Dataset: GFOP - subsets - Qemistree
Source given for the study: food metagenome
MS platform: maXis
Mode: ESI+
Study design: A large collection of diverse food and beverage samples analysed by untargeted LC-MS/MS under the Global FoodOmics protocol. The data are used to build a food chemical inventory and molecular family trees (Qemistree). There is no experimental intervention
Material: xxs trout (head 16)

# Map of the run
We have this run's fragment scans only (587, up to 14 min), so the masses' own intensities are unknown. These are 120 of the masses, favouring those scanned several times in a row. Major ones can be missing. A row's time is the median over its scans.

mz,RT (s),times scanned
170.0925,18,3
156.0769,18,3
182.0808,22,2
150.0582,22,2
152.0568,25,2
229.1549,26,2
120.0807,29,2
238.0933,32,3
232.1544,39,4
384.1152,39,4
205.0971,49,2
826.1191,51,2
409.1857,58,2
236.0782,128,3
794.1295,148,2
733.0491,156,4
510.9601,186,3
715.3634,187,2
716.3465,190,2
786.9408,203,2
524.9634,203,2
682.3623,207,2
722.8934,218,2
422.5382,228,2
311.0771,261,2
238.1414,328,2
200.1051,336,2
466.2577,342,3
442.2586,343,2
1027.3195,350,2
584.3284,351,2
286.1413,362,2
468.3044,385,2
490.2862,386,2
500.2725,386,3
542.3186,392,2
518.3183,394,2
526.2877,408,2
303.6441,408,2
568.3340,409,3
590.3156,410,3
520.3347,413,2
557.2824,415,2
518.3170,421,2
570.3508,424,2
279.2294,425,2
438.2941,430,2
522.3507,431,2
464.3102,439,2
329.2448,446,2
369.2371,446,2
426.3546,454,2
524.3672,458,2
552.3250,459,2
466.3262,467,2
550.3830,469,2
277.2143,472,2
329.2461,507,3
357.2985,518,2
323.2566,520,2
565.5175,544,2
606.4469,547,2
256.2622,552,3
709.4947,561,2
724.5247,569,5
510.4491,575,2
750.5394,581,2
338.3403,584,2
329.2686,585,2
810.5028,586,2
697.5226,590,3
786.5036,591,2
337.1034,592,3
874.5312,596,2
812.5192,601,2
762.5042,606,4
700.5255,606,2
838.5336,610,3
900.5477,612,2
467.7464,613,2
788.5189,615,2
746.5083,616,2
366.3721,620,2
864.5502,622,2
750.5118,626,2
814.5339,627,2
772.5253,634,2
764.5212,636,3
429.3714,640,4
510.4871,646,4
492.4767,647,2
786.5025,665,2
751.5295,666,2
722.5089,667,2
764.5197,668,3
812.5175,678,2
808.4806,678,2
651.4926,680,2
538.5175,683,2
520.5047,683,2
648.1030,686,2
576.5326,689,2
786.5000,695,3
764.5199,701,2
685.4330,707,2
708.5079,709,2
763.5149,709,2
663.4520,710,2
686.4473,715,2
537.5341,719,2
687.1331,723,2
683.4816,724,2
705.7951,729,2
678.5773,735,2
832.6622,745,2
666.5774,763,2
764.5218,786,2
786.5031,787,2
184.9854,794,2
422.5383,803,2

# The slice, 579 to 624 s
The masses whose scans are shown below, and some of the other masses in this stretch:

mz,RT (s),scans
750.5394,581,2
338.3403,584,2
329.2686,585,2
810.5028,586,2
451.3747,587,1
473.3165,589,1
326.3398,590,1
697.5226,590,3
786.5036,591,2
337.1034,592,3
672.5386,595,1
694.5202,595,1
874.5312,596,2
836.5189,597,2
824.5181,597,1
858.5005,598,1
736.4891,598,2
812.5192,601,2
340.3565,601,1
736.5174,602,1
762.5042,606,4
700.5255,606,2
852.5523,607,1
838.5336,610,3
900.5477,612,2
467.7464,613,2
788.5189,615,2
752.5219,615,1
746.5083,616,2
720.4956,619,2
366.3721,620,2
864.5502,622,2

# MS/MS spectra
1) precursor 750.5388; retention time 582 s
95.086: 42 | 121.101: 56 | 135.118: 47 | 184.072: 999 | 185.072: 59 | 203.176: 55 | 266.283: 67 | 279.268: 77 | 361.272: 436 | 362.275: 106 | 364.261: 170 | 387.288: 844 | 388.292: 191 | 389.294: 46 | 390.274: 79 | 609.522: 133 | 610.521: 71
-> Ion formula C43H77NO7P+; adduct and structure open. Confidence 0.95.
Annotated peaks:
  95.086 C7H11+
  121.101 C9H13+
  135.118 C10H15+
  184.072 C5H15NO4P+
  203.176 C15H23+
  266.283 C18H36N+
  279.268 C19H35O+
  361.272 C23H37O3+
  387.288 C25H39O3+
  609.522 C41H69O3+

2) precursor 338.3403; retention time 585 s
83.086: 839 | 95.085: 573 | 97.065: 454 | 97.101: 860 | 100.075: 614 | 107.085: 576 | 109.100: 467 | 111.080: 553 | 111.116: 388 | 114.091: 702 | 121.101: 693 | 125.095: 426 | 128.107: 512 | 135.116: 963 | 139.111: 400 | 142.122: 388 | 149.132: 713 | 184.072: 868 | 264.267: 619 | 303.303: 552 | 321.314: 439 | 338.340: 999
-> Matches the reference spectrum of FA 22:1 amide: C22H43NO, ion [M+H]+.
Annotated peaks:
  83.086 C6H11+
  95.085 C7H11+
  97.065 C6H9O+
  97.101 C7H13+
  100.075 C5H10NO+
  107.085 C8H11+
  109.100 C8H13+
  111.080 C7H11O+
  111.116 C8H15+
  114.091 C6H12NO+
  121.101 C9H13+
  125.095 C8H13O+
  128.107 C7H14NO+
  135.116 C10H15+
  139.111 C9H15O+
  142.122 C8H16NO+
  149.132 C11H17+
  303.303 C22H39+ (H2O + NH3 lost)
  321.314 C22H41O+ (NH3 lost)
  338.340 C22H44NO+ precursor

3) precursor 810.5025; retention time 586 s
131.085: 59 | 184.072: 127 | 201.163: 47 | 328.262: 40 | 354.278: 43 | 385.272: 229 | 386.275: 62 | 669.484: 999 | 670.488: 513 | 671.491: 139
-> Ion formula C47H73NO8P+; adduct and structure open. Confidence 0.97.
Annotated peaks:
  131.085 C10H11+
  184.072 C5H15NO4P+
  201.163 C15H21+
  328.262 C22H34NO+
  669.484 C45H65O4+
  670.488 C41H69NO4P+

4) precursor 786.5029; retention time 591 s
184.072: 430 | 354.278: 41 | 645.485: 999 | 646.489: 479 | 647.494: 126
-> Ion formula C45H73NO8P+; adduct and structure open. Confidence 0.97.
Annotated peaks:
  184.072 C5H15NO4P+
  645.485 C43H65O4+

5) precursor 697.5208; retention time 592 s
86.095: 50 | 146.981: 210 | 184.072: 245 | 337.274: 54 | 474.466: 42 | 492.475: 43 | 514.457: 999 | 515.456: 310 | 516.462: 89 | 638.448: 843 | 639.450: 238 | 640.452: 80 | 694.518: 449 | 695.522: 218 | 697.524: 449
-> C37H75N2NaO6P+; most likely C37H75N2O6P as [M+Na]+. No structure assigned. Confidence 0.96.
Annotated peaks:
  86.095 C5H12N+
  638.448 C34H66NNaO6P+ (C3H9N lost)

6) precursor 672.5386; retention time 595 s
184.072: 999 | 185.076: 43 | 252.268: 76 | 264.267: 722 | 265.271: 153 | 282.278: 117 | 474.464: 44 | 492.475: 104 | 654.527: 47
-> Fragments are those of a hexosylceramide. Mass fits HexCer 18:1;O2/14:0, C38H73NO8, as [M+H]+. Double-bond positions are not determined.
Annotated peaks:
  252.268 C17H34N+
  264.267 C18H34N+
  282.278 C18H36NO+
  474.464 C32H60NO+
  492.475 C32H62NO2+
  654.527 C38H72NO7+ (H2O lost)

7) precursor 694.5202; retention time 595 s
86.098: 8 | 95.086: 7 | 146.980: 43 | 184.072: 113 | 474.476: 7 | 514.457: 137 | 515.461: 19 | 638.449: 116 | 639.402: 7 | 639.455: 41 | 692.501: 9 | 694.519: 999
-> Appears at about the same time as scan 6, and together they fit one molecule, C38H73NO8, as [M+H]+ there and [M+Na]+ here. From this scan alone: Precursor loses C6H12O6 to 514.457. By mass alone: 95.086 C7H11+, 86.098 C5H12N+.

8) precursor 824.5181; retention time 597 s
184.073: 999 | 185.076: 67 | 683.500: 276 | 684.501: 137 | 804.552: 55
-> Level 4: C48H75NO8P+.
Annotated peaks:
  683.500 C46H67O4+

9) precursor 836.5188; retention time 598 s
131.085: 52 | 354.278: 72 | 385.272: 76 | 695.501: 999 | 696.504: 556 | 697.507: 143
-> phosphatidylethanolamine; PE 44:12; C49H74NO8P; [M+H]+.
Annotated peaks:
  131.085 C10H11+
  695.501 C47H67O4+
  696.504 C43H71NO4P+

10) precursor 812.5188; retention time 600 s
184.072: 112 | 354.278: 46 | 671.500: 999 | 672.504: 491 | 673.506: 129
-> Ion formula C47H75NO8P+; adduct and structure open. Confidence 0.99.
Annotated peaks:
  184.072 C5H15NO4P+
  671.500 C45H67O4+

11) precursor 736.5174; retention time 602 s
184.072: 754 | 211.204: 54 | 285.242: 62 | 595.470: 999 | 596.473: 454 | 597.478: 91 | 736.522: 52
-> Best ion formula, uncertain: C42H75NO7P+. A better scan would help confirm this. Confidence 0.70.
Annotated peaks:
  184.072 C5H15NO4P+
  211.204 C14H27O+
  285.242 C17H33O3+
  736.522 C42H75NO7P+ precursor

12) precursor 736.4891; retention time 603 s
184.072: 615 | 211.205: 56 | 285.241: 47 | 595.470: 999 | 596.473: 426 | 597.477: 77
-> Ion formula C41H71NO8P+; adduct and structure open. Confidence 0.99. Likely class: Glycerophospholipids.
Annotated peaks:
  184.072 C5H15NO4P+
  211.205 C14H27O+
  285.241 C17H33O3+
  595.470 C39H63O4+

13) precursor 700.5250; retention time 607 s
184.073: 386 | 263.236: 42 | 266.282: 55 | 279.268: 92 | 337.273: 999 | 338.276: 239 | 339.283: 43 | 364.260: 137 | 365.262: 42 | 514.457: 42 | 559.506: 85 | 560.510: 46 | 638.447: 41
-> Ion formula C39H75NO7P+; adduct and structure open. Confidence 1.00.
Annotated peaks:
  263.236 C18H31O+
  266.282 C18H36N+
  279.268 C19H35O+
  337.273 C21H37O3+
  514.457 C34H60NO2+
  559.506 C37H67O3+
  560.510 C33H71NO3P+
  638.447 C36H65NO6P+

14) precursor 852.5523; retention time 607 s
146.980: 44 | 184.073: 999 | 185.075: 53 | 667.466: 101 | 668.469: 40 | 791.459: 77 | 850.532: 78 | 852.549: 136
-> Best ion formula, uncertain: C43H83NO13P+. This ion alone may not settle the call. Confidence 0.78.

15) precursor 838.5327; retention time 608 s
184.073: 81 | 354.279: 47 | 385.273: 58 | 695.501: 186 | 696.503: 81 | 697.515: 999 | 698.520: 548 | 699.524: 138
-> Ion formula C49H77NO8P+; adduct and structure open. Confidence 0.98. Likely class: Glycerophospholipids.
Annotated peaks:
  697.515 C47H69O4+
  698.520 C43H73NO4P+

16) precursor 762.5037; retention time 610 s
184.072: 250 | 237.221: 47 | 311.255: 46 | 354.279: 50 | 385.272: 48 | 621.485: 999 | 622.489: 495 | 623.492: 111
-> Ion formula C43H73NO8P+; adduct and structure open. Confidence 0.99.
Annotated peaks:
  184.072 C5H15NO4P+
  237.221 C16H29O+
  311.255 C19H35O3+
  621.485 C41H65O4+

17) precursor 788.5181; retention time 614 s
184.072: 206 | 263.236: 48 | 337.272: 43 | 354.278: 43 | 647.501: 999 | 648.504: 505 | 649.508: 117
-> Ion formula C45H75NO8P+; adduct and structure open. Confidence 1.00.
Annotated peaks:
  184.072 C5H15NO4P+
  263.236 C18H31O+
  337.272 C21H37O3+
  647.501 C43H67O4+
  648.504 C39H71NO4P+

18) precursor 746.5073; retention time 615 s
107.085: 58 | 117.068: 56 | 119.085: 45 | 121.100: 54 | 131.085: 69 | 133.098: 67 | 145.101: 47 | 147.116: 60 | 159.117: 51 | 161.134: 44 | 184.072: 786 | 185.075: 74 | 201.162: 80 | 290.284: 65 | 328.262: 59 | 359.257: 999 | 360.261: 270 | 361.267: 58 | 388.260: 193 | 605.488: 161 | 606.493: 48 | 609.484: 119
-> Ion formula C43H73NO7P+; adduct and structure open. Confidence 0.99. Likely class: Glycerophospholipids.
Annotated peaks:
  107.085 C8H11+
  117.068 C9H9+
  119.085 C9H11+
  121.100 C9H13+
  131.085 C10H11+
  145.101 C11H13+
  147.116 C11H15+
  159.117 C12H15+
  184.072 C5H15NO4P+
  201.162 C15H21+
  290.284 C20H36N+
  328.262 C22H34NO+
  359.257 C23H35O3+

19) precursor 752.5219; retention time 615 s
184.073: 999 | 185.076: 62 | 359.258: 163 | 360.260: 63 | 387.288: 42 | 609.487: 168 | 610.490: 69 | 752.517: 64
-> Fragments are those of a phosphatidylcholine. Mass fits PC 34:5, C42H74NO8P, as [M+H]+.
Annotated peaks:
  359.258 C23H35O3+
  387.288 C25H39O3+
  752.517 C42H75NO8P+ precursor

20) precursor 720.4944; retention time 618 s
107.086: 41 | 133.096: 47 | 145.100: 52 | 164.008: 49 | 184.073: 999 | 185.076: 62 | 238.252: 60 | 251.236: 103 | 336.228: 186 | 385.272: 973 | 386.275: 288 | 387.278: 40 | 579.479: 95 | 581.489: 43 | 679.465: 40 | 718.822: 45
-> Ion formula C41H71NO7P+; adduct and structure open. Confidence 0.95. Likely class: Glycerophospholipids.
Annotated peaks:
  107.086 C8H11+
  145.100 C11H13+
  238.252 C16H32N+
  251.236 C17H31O+
  579.479 C39H63O3+
  581.489 C39H65O3+
  679.465 C39H68O7P+ (C2H3N lost)

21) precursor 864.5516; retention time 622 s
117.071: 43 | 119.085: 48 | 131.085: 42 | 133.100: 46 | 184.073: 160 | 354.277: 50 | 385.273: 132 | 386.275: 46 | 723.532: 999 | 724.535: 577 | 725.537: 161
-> Ion formula C51H79NO8P+; adduct and structure open. Confidence 0.92. Likely class: Glycerophospholipids.
Annotated peaks:
  117.071 C9H9+
  119.085 C9H11+
  131.085 C10H11+
  133.100 C10H13+
  723.532 C49H71O4+
  724.535 C45H75NO4P+

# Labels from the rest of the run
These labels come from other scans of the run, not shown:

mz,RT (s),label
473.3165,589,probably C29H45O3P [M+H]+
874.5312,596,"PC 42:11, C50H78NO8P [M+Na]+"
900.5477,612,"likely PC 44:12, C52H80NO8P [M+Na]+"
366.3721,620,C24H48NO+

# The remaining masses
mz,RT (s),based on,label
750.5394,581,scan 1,C43H77NO7P+
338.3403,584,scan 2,"putatively FA 22:1 amide, C22H43NO [M+H]+, usually a lab contaminant"
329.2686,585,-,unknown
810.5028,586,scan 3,C47H73NO8P+
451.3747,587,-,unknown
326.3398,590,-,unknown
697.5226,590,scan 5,probably C37H75N2O6P [M+Na]+
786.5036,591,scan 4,C45H73NO8P+
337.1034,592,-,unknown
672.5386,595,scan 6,"HexCer 18:1;O2/14:0, C38H73NO8 [M+H]+"
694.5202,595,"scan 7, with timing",probably [M+Na]+ of the molecule that gives 672.5386 (HexCer 18:1;O2/14:0)
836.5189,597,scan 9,"PE 44:12, C49H74NO8P [M+H]+"
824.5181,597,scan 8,C48H75NO8P+
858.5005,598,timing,probably [M+Na]+ of the molecule that gives 836.5189 (PE 44:12)
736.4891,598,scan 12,C41H71NO8P+
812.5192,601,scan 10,C47H75NO8P+
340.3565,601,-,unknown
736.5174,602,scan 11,tentatively C42H75NO7P+
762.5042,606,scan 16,C43H73NO8P+
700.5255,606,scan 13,C39H75NO7P+
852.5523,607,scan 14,tentatively C43H83NO13P+
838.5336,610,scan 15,C49H77NO8P+
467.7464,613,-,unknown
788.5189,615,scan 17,C45H75NO8P+
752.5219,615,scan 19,"PC 34:5, C42H74NO8P [M+H]+"
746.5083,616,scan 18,C43H73NO7P+
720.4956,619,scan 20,C41H71NO7P+
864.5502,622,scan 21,C51H79NO8P+

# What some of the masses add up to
- At 595 s, 2 masses probably come from one molecule, HexCer 18:1;O2/14:0 (C38H73NO8): 672.5386 [M+H]+ and 694.5202 [M+Na]+.
- At 597 s, 2 masses probably come from one molecule, PE 44:12 (C49H74NO8P): 836.5189 [M+H]+ and 858.5005 [M+Na]+.